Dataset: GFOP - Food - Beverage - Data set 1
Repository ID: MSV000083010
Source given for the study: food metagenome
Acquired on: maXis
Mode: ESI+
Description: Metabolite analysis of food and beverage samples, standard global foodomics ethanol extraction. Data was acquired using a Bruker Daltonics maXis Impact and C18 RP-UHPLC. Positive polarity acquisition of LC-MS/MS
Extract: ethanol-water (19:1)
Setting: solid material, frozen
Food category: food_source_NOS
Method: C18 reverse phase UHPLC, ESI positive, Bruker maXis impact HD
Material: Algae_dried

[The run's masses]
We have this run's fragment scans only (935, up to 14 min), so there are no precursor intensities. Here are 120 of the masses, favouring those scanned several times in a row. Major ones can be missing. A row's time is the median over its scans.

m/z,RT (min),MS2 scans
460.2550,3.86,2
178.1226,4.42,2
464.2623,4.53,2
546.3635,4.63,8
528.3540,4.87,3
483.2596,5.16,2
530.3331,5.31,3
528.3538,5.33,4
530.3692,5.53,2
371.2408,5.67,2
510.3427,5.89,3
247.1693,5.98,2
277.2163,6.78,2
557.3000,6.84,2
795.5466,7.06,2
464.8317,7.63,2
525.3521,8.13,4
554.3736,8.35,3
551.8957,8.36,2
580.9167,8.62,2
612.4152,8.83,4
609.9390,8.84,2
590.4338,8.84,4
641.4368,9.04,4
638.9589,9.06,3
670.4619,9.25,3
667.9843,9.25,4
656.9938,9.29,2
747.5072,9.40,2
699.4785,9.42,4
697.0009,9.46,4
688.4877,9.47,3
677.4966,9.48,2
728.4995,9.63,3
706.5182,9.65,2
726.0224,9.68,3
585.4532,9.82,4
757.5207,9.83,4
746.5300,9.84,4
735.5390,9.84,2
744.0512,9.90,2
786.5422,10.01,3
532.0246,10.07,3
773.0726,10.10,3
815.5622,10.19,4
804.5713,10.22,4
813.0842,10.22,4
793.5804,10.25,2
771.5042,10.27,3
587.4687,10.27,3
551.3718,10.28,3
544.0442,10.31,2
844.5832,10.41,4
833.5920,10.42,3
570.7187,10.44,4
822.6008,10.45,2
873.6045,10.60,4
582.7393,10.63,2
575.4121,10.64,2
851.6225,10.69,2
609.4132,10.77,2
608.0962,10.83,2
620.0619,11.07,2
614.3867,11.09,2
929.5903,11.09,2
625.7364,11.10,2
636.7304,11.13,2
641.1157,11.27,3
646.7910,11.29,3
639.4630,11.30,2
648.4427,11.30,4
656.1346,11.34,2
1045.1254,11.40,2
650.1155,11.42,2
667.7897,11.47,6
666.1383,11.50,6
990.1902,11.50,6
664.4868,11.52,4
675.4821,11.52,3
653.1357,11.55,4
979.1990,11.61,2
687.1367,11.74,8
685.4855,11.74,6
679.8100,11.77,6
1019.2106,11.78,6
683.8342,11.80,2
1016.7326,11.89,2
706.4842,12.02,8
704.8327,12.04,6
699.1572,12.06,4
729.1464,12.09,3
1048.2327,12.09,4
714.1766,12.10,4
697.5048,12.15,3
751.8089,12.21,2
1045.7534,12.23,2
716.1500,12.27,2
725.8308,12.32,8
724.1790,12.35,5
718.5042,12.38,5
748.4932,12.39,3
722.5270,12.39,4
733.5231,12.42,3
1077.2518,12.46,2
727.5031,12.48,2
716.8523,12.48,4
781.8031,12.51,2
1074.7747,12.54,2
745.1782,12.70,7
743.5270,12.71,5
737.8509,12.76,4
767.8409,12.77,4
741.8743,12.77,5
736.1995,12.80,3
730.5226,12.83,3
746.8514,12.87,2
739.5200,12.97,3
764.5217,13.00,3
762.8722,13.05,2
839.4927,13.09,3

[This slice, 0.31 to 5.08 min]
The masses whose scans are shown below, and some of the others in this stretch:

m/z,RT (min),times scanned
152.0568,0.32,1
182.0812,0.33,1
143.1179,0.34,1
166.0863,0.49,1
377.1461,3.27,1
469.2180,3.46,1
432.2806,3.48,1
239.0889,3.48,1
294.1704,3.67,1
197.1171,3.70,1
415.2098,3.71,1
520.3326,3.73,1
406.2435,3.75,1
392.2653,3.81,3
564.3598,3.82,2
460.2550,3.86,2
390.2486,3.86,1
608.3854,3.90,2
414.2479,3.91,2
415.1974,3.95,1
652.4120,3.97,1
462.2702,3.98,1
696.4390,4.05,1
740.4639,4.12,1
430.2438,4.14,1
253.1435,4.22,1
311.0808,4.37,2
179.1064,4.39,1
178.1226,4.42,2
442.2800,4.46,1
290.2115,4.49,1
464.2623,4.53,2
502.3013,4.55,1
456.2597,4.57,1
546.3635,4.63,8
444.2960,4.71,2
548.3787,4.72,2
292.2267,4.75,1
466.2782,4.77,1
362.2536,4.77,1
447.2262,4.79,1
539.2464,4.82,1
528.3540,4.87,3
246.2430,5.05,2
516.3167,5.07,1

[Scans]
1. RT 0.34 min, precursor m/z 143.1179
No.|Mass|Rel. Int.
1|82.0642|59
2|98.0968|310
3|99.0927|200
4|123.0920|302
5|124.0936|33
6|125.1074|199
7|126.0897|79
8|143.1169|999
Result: Likely formula C7H14N2O ([M+H]+, ion C7H15N2O+).

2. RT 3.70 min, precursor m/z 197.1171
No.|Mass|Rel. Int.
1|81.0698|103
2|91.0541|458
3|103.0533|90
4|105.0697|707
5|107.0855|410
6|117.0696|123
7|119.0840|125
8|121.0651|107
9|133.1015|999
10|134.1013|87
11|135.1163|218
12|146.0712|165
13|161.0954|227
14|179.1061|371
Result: Loliolide, C11H16O3, [M+H]+, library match (level 2). SMILES C12(C)CC(O)CC(C)(C)C1=CC(=O)O2. Class: Organoheterocyclic compounds / Benzofurans.
Peak assignments: 81.0698 C6H9+ (C5H8O3 lost) | 91.0541 C7H7+ (C4H10O3 lost) | 103.0533 C8H7+ | 105.0697 C8H9+ (C3H8O3 lost) | 107.0855 C8H11+ (C3H6O3 lost) | 117.0696 C9H9+ | 121.0651 C8H9O+ (C3H8O2 lost) | 133.1015 C10H13+ (CH2O2 + H2O lost) | 135.1163 C10H15+ (CH2O3 lost) | 161.0954 C11H13O+ (2 H2O lost) | 179.1061 C11H15O2+ (H2O lost)

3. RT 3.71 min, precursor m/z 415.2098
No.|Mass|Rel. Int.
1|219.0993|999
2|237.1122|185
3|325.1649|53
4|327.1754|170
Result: Appears at about the same time as scan 2, and together they fit one molecule, C11H16O3, as [M+H]+ there and [2M+Na]+ here. So this ion is probably C22H32NaO6+.
Peak assignments: 219.0993 C11H16NaO3+ (C11H16O3 lost) | 237.1122 C13H17O4+ (C9H15NaO2 lost) | 325.1649 C17H25O6+ (C5H7Na lost) | 327.1754 C15H28NaO6+ (C7H4 lost)

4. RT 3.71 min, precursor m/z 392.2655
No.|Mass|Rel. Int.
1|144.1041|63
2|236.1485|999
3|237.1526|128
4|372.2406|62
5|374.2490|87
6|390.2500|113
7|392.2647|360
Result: Ranked ion formulas (unconfirmed): C19H38NO7+, score 0.31.

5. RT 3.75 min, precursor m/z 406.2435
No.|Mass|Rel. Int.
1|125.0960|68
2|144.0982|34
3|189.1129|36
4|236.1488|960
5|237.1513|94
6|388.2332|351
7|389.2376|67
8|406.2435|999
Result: Likely formula C19H35NO8 ([M+H]+, ion C19H36NO8+). Class: Fatty Acyls.
Peak assignments: 125.0960 C8H13O+ | 236.1488 C10H22NO5+ (C9H14O3 lost) | 388.2332 C19H34NO7+ (H2O lost) | 406.2435 C19H36NO8+ (precursor)

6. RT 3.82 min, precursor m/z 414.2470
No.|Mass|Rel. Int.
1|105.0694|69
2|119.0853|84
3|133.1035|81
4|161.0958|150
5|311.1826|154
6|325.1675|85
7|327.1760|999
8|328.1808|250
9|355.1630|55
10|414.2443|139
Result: Fragments with one fitting formula: 119.0853 C9H11+, 105.0694 C8H9+. Ranked ion formulas (unconfirmed): C25H36NO2S+, score 0.22.

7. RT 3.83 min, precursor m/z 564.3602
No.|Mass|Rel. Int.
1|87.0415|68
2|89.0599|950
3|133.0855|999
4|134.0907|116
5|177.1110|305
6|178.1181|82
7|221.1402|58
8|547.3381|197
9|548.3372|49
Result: Neutral formula C24H50O13 ([M+NH4]+); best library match dodecaethylene glycol, SMILES OCCOCCOCCOCCOCCOCCOCCOCCOCCOCCOCCOCCO. Compound class: Organic oxygen compounds > Organooxygen compounds.
Peak assignments: 89.0599 C4H9O2+ (piece *CCOCCO) | 133.0855 C6H13O3+ (piece *CCOCCOCCO) | 177.1110 C8H17O4+ (piece *CCOCCOCCOCCO)

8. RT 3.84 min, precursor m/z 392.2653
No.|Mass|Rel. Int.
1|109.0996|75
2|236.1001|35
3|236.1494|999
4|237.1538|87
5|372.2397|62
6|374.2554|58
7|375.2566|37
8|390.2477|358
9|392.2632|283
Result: Ranked ion formulas (unconfirmed): C19H38NO7+, score 0.85. Top candidate: [M+H]+ of C19H37NO7. Assuming C19H38NO7+: assigned ions: 374.2554 C19H36NO6+, 236.1494 C10H22NO5+.

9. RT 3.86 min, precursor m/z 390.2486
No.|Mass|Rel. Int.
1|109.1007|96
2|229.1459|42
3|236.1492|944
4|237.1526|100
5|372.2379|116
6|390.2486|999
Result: Mass differences fit H2O to 372.2379. Fragments with one fitting formula: 109.1007 C8H13+.

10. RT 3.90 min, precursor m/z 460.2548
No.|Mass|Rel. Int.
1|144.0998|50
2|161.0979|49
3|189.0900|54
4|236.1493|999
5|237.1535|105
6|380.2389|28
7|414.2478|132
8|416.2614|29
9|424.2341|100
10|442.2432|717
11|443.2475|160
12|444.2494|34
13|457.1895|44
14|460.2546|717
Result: Mass differences fit H2O to 442.2432, 2 H2O to 424.2341, CH2O2 to 414.2478.

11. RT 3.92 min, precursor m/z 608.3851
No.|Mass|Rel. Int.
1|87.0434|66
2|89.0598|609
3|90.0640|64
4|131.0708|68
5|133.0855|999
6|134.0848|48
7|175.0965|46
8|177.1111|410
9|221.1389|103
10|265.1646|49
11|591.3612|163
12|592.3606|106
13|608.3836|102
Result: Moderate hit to HO-PEG13-OH, OCCOCCOCCOCCOCCOCCOCCOCCOCCOCCOCCOCCOCCO; C26H54O14 as [M+NH4]+. The formula is firmer than the structure.
Peak assignments: 87.0434 C4H7O2+ | 89.0598 C4H9O2+ | 133.0855 C6H13O3+ | 177.1111 C8H17O4+ | 221.1389 C10H21O5+ | 265.1646 C12H25O6+ | 608.3836 C26H58NO14+ (precursor)

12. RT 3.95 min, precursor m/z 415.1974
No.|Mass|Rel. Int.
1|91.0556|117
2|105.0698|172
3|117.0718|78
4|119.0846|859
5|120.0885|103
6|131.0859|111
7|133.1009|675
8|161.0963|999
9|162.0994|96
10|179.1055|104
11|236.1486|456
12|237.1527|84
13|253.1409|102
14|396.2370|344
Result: Fragments with one fitting formula: 133.1009 C10H13+, 131.0859 C10H11+, 119.0846 C9H11+, 105.0698 C8H9+.

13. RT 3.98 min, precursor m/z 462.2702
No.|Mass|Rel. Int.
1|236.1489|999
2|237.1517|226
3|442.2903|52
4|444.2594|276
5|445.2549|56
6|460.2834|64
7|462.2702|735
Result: Mass differences fit H2O to 444.2594. Ranked ion formulas (unconfirmed): C22H40NO9+, score 0.81. Top candidate: [M+H]+ of C22H39NO9. Assuming C22H40NO9+: peaks explained: 444.2594 C22H38NO8+, 236.1489 C10H22NO5+.

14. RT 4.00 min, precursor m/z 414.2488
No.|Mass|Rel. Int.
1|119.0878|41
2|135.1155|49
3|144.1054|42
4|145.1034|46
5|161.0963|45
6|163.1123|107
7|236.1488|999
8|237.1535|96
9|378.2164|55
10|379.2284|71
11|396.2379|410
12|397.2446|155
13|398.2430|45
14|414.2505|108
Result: Mass differences fit H2O to 396.2379. Fragments with one fitting formula: 163.1123 C11H15O+.

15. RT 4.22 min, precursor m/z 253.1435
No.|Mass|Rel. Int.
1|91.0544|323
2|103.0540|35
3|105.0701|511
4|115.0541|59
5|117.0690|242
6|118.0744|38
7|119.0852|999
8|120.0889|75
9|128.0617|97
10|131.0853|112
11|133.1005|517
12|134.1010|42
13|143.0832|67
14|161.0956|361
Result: Likely formula C14H20O4 ([M+H]+, ion C14H21O4+).
Peak assignments: 91.0544 C7H7+ (C7H14O4 lost) | 105.0701 C8H9+ (C6H12O4 lost) | 115.0541 C9H7+ | 117.0690 C9H9+ (C5H12O4 lost) | 119.0852 C9H11+ (C5H10O4 lost) | 131.0853 C10H11+ (C4H10O4 lost) | 133.1005 C10H13+ (C4H8O4 lost) | 161.0956 C11H13O+ (C3H8O3 lost)

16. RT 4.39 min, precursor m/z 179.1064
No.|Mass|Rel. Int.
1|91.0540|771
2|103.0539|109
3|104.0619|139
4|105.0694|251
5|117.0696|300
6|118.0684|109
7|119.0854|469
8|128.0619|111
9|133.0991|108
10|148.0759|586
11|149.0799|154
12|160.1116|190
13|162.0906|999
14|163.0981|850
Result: Likely formula C11H14O2 ([M+H]+, ion C11H15O2+).

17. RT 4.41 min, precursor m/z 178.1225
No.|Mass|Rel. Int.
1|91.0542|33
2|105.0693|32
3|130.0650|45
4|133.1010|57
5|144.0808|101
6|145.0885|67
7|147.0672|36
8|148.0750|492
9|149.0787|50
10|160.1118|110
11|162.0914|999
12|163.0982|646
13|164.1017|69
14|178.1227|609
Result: Likely formula C11H15NO ([M+H]+, ion C11H16NO+).
Peak assignments: 130.0650 C9H8N+ | 133.1010 C10H13+ (CH3NO lost) | 144.0808 C10H10N+ | 148.0750 C9H10NO+ (C2H6 lost) | 160.1118 C11H14N+ (H2O lost) | 162.0914 C10H12NO+ (CH4 lost) | 163.0982 C10H13NO+• | 178.1227 C11H16NO+ (precursor)

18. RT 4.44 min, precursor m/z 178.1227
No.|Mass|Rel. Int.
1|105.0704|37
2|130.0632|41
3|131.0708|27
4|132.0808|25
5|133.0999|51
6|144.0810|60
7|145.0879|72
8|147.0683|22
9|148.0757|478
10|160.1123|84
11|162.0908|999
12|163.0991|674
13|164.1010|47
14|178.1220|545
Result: Likely formula C11H15NO ([M+H]+, ion C11H16NO+).
Peak assignments: 133.0999 C10H13+ (CH3NO lost) | 144.0810 C10H10N+ | 148.0757 C9H10NO+ (C2H6 lost) | 160.1123 C11H14N+ (H2O lost) | 162.0908 C10H12NO+ (CH4 lost) | 163.0991 C10H13NO+• | 178.1220 C11H16NO+ (precursor)

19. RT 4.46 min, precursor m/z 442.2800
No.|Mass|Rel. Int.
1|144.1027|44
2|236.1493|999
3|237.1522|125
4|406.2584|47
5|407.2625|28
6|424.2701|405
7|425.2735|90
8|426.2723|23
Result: Best ion formula, uncertain: C23H40NO7+.
Peak assignments: 144.1027 C7H14NO2+ | 236.1493 C10H22NO5+ | 406.2584 C23H36NO5+ (2 H2O lost) | 424.2701 C23H38NO6+ (H2O lost)

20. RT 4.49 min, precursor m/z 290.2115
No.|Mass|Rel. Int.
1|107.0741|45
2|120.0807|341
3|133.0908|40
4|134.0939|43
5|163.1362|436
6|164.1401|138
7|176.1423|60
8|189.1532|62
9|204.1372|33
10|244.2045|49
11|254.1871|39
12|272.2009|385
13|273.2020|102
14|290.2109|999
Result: Likely formula C18H27NO2 ([M+H]+, ion C18H28NO2+).
Peak assignments: 120.0807 C8H10N+ (C10H18O2 lost) | 163.1362 C11H17N+• | 176.1423 C12H18N+ (C6H10O2 lost) | 204.1372 C13H18NO+ (C5H10O lost) | 244.2045 C17H26N+ (CH2O2 lost) | 272.2009 C18H26NO+ (H2O lost) | 290.2109 C18H28NO2+ (precursor)

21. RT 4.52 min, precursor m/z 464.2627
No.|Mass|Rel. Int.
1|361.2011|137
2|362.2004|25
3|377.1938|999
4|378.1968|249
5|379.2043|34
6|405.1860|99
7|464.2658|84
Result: Best ion formula, uncertain: C23H39NNaO7+. Another ion of the same compound would help confirm this.
Peak assignments: 361.2011 C21H29O5+ | 405.1860 C20H30NaO7+ (C3H9N lost) | 464.2658 C23H39NNaO7+ (precursor)

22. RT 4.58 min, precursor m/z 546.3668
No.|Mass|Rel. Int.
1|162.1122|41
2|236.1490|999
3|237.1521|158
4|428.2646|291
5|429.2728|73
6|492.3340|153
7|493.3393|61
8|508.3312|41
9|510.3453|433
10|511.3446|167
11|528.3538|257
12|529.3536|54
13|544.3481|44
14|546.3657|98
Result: Likely formula C28H51NO9 ([M+H]+, ion C28H52NO9+).
Peak assignments: 162.1122 C7H16NO3+ | 236.1490 C10H22NO5+ | 428.2646 C22H38NO7+ (C6H14O2 lost) | 492.3340 C28H46NO6+ (3 H2O lost) | 528.3538 C28H50NO8+ (H2O lost) | 546.3657 C28H52NO9+ (precursor)

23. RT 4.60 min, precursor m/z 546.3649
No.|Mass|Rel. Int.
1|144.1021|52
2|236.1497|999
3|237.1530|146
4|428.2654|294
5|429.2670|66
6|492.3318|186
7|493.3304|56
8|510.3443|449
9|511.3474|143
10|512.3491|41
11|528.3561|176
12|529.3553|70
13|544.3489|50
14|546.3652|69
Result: Likely formula C28H51NO9 ([M+H]+, ion C28H52NO9+).
Peak assignments: 144.1021 C7H14NO2+ | 236.1497 C10H22NO5+ | 428.2654 C22H38NO7+ (C6H14O2 lost) | 492.3318 C28H46NO6+ (3 H2O lost) | 510.3443 C28H48NO7+ (2 H2O lost) | 546.3652 C28H52NO9+ (precursor)

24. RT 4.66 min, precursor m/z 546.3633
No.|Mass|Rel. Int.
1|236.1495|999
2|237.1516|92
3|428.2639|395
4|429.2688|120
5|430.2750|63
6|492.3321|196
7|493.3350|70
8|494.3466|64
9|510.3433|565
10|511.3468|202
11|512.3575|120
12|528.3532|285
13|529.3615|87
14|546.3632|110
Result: Likely formula C28H51NO9 ([M+H]+, ion C28H52NO9+).
Peak assignments: 236.1495 C10H22NO5+ | 428.2639 C22H38NO7+ (C6H14O2 lost) | 492.3321 C28H46NO6+ (3 H2O lost) | 510.3433 C28H48NO7+ (2 H2O lost) | 528.3532 C28H50NO8+ (H2O lost) | 546.3632 C28H52NO9+ (precursor)

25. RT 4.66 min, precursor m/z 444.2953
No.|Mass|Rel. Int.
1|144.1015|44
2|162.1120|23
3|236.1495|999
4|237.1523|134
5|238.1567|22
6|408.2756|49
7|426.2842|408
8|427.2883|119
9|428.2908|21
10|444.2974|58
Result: Likely formula C23H41NO7 ([M+H]+, ion C23H42NO7+).
Peak assignments: 144.1015 C7H14NO2+ | 236.1495 C10H22NO5+ | 408.2756 C23H38NO5+ (2 H2O lost) | 426.2842 C23H40NO6+ (H2O lost) | 444.2974 C23H42NO7+ (precursor)

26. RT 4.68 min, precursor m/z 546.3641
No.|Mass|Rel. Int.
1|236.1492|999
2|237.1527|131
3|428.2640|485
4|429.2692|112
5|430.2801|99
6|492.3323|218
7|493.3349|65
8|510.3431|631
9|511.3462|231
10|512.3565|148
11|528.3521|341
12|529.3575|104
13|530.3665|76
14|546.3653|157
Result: Likely formula C28H51NO9 ([M+H]+, ion C28H52NO9+).
Peak assignments: 236.1492 C10H22NO5+ | 428.2640 C22H38NO7+ (C6H14O2 lost) | 430.2801 C22H40NO7+ (C6H12O2 lost) | 492.3323 C28H46NO6+ (3 H2O lost) | 510.3431 C28H48NO7+ (2 H2O lost) | 528.3521 C28H50NO8+ (H2O lost) | 546.3653 C28H52NO9+ (precursor)

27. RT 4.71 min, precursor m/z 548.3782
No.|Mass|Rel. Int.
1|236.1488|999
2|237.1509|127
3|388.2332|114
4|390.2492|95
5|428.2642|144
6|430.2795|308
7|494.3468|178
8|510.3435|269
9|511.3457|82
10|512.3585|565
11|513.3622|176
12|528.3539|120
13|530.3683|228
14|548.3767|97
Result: Likely formula C28H53NO9 ([M+H]+, ion C28H54NO9+).
Peak assignments: 236.1488 C10H22NO5+ | 388.2332 C19H34NO7+ (C9H20O2 lost) | 390.2492 C19H36NO7+ (C9H18O2 lost) | 430.2795 C22H40NO7+ (C6H14O2 lost) | 494.3468 C28H48NO6+ (3 H2O lost) | 512.3585 C28H50NO7+ (2 H2O lost) | 530.3683 C28H52NO8+ (H2O lost) | 548.3767 C28H54NO9+ (precursor)

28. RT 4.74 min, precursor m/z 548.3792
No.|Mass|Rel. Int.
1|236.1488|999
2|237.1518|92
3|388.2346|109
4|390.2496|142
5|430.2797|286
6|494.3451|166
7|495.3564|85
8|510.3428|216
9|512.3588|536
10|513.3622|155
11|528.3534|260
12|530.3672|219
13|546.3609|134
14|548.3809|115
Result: Likely formula C28H53NO9 ([M+H]+, ion C28H54NO9+).
Peak assignments: 236.1488 C10H22NO5+ | 388.2346 C19H34NO7+ (C9H20O2 lost) | 390.2496 C19H36NO7+ (C9H18O2 lost) | 430.2797 C22H40NO7+ (C6H14O2 lost) | 494.3451 C28H48NO6+ (3 H2O lost) | 512.3588 C28H50NO7+ (2 H2O lost) | 530.3672 C28H52NO8+ (H2O lost) | 548.3809 C28H54NO9+ (precursor)

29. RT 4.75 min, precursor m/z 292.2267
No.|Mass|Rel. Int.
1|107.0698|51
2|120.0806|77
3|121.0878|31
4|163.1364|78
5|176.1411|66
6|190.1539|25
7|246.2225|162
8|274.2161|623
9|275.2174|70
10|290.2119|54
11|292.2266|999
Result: Likely formula C18H29NO2 ([M+H]+, ion C18H30NO2+).
Peak assignments: 120.0806 C8H10N+ (C10H20O2 lost) | 246.2225 C17H28N+ (CH2O2 lost) | 274.2161 C18H28NO+ (H2O lost) | 292.2266 C18H30NO2+ (precursor)

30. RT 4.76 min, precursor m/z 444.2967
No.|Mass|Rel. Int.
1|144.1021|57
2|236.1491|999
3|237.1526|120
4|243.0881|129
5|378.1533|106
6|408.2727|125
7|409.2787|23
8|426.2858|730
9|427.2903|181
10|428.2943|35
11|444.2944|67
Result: Best ion formula, uncertain: C23H42NO7+.
Peak assignments: 144.1021 C7H14NO2+ | 236.1491 C10H22NO5+ | 408.2727 C23H38NO5+ (2 H2O lost) | 426.2858 C23H40NO6+ (H2O lost) | 444.2944 C23H42NO7+ (precursor)

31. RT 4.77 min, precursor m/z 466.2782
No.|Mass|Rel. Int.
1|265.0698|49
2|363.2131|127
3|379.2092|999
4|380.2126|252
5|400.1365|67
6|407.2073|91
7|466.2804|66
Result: Comes out with scan 25, and together they fit one molecule, C23H41NO7, as [M+H]+ there and [M+Na]+ here. So this ion is probably C23H41NNaO7+.
Peak assignments: 363.2131 C19H32NaO5+ (C4H9NO2 lost) | 466.2804 C23H41NNaO7+ (precursor)

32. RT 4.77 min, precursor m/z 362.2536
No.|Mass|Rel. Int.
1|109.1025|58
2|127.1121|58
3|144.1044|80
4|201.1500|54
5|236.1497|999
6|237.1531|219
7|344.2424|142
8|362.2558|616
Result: Mass differences fit H2O to 344.2424. Ranked ion formulas (unconfirmed): C18H36NO6+, score 0.87. Top candidate: [M+H]+ of C18H35NO6. Assuming C18H36NO6+: assigned product ions: 344.2424 C18H34NO5+, 236.1497 C10H22NO5+, 127.1121 C8H15O+.

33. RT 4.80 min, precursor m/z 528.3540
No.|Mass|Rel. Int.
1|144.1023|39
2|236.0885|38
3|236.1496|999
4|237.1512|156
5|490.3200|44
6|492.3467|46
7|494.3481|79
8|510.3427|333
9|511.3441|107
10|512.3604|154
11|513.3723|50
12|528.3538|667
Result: Likely formula C28H49NO8 ([M+H]+, ion C28H50NO8+).
Peak assignments: 236.1496 C10H22NO5+ | 510.3427 C28H48NO7+ (H2O lost) | 528.3538 C28H50NO8+ (precursor)

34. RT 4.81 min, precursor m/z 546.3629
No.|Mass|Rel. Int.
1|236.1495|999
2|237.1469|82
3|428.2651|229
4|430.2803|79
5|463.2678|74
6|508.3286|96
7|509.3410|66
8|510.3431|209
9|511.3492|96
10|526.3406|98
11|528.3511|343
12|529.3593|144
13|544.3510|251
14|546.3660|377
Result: Likely formula C28H51NO9 ([M+H]+, ion C28H52NO9+).
Peak assignments: 236.1495 C10H22NO5+ | 237.1469 C14H21O3+ | 428.2651 C22H38NO7+ (C6H14O2 lost) | 430.2803 C22H40NO7+ (C6H12O2 lost) | 510.3431 C28H48NO7+ (2 H2O lost) | 528.3511 C28H50NO8+ (H2O lost) | 529.3593 C28H51NO8+• | 546.3660 C28H52NO9+ (precursor)

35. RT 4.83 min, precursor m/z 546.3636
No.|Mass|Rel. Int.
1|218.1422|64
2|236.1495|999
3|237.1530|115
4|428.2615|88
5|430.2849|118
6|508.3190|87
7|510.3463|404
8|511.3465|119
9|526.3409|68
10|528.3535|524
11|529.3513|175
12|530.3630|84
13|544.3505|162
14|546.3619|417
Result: Likely formula C28H51NO9 ([M+H]+, ion C28H52NO9+).
Peak assignments: 236.1495 C10H22NO5+ | 428.2615 C22H38NO7+ (C6H14O2 lost) | 511.3465 C28H49NO7+• | 528.3535 C28H50NO8+ (H2O lost) | 546.3619 C28H52NO9+ (precursor)

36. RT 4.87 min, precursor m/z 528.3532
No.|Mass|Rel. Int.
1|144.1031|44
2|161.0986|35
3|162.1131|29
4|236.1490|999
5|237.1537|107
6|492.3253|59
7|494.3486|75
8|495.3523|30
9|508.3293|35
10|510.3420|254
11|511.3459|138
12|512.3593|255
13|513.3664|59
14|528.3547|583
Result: Likely formula C28H49NO8 ([M+H]+, ion C28H50NO8+).
Peak assignments: 236.1490 C10H22NO5+ | 510.3420 C28H48NO7+ (H2O lost) | 528.3547 C28H50NO8+ (precursor)

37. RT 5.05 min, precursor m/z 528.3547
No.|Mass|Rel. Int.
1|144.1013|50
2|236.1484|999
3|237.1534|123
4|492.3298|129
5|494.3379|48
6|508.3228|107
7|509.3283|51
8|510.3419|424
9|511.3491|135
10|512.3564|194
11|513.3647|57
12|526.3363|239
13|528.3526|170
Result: Likely formula C28H49NO8 ([M+H]+, ion C28H50NO8+).
Peak assignments: 144.1013 C7H14NO2+ | 236.1484 C10H22NO5+ | 492.3298 C28H46NO6+ (2 H2O lost) | 510.3419 C28H48NO7+ (H2O lost) | 511.3491 C28H49NO7+• | 528.3526 C28H50NO8+ (precursor)

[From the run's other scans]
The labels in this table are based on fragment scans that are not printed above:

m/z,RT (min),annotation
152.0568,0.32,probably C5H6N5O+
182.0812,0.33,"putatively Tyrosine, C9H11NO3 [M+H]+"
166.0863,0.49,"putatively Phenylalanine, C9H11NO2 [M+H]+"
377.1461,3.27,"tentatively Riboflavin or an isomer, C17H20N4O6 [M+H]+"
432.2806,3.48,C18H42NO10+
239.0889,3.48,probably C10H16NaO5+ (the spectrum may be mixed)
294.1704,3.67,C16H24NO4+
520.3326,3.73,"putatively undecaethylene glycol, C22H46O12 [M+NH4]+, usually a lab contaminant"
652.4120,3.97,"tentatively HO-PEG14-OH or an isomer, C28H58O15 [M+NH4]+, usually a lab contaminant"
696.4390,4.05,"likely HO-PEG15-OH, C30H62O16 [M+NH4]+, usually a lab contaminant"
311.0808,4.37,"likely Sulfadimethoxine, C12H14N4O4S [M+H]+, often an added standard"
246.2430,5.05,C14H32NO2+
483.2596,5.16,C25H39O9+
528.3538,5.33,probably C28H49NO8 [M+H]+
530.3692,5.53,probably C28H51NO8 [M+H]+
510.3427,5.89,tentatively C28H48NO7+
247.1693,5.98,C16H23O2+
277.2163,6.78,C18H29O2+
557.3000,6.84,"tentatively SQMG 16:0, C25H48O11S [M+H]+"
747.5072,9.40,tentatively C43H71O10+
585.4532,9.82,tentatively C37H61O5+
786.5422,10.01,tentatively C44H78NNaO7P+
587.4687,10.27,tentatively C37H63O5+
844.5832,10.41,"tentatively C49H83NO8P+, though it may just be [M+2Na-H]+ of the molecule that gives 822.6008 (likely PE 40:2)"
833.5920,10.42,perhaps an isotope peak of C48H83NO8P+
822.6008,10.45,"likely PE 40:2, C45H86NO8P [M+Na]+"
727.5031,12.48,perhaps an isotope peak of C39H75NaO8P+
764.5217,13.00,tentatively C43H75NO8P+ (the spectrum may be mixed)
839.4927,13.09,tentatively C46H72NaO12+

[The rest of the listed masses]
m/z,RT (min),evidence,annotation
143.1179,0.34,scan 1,probably C7H14N2O [M+H]+
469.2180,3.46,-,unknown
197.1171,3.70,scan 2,"putatively Loliolide, C11H16O3 [M+H]+"
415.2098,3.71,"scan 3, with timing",probably [2M+Na]+ of the molecule that gives 197.1171 (putatively Loliolide)
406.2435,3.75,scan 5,probably C19H35NO8 [M+H]+
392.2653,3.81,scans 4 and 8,unknown
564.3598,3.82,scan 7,"putatively dodecaethylene glycol, C24H50O13 [M+NH4]+, usually a lab contaminant"
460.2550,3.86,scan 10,unknown
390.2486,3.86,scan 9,unknown
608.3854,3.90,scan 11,"tentatively HO-PEG13-OH or an isomer, C26H54O14 [M+NH4]+, usually a lab contaminant"
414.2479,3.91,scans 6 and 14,unknown
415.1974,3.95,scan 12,unknown
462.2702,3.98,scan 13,unknown
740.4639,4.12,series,"probably an ethoxylated polymer, in a series 44.026 Da apart in neutral mass"
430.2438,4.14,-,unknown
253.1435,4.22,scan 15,probably C14H20O4 [M+H]+
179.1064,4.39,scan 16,probably C11H14O2 [M+H]+
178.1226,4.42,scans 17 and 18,probably C11H15NO [M+H]+
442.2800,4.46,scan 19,tentatively C23H40NO7+
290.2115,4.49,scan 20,probably C18H27NO2 [M+H]+
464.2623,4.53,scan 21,tentatively C23H39NNaO7+
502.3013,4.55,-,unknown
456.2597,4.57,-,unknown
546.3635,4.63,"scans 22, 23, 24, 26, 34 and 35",probably C28H51NO9 [M+H]+
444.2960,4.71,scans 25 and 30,probably C23H41NO7 [M+H]+
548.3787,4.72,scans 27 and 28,probably C28H53NO9 [M+H]+
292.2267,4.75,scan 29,probably C18H29NO2 [M+H]+
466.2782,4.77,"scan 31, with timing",probably [M+Na]+ of the molecule that gives 444.2960 (C23H41NO7)
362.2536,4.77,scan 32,unknown
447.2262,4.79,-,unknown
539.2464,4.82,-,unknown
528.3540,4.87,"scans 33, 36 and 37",probably C28H49NO8 [M+H]+
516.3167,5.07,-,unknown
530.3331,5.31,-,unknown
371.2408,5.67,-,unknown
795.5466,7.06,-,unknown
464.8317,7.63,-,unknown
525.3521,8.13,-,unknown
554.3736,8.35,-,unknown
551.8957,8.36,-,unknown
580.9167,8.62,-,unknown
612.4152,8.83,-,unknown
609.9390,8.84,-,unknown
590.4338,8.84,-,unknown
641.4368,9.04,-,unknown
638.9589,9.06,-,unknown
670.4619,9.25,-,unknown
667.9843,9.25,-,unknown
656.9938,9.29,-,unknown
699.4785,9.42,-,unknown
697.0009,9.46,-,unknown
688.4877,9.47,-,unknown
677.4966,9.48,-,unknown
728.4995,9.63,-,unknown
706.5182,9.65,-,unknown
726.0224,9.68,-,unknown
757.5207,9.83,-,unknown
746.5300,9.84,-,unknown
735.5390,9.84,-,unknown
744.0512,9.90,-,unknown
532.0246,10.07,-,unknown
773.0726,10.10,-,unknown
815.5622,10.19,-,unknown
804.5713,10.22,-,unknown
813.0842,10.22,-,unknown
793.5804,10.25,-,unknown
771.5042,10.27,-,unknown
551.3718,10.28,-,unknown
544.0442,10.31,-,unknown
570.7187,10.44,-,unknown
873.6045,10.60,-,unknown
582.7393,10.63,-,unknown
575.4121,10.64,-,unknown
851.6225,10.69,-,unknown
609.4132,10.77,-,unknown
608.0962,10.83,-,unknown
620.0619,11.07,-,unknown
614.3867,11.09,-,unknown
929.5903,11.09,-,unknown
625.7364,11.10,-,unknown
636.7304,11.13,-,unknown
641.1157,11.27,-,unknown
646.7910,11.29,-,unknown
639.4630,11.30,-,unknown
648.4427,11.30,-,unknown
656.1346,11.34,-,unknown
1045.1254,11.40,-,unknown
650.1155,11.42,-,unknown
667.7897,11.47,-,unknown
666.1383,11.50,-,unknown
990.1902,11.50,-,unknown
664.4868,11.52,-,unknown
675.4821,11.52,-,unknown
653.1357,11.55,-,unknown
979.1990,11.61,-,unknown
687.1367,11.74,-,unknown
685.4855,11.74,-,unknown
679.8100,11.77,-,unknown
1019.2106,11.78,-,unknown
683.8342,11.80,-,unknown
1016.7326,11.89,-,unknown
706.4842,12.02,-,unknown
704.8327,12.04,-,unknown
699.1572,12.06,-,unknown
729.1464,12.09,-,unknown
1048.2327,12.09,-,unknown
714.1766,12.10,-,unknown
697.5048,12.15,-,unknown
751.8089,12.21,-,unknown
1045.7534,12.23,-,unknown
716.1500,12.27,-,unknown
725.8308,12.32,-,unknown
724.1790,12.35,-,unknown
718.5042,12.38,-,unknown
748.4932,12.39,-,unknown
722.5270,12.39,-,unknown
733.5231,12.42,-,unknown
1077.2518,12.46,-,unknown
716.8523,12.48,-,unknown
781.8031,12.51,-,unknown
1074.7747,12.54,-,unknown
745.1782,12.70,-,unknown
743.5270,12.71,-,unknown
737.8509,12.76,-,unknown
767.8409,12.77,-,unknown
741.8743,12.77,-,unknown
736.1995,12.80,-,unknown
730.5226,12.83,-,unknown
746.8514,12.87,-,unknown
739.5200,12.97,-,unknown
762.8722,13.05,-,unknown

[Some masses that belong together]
- At 3.70 min, 2 masses probably come from one molecule, putatively Loliolide (C11H16O3): 197.1171 [M+H]+ and 415.2098 [2M+Na]+.
- At 4.71 min, 2 masses probably come from one molecule, C23H41NO7: 444.2960 [M+H]+ and 466.2782 [M+Na]+.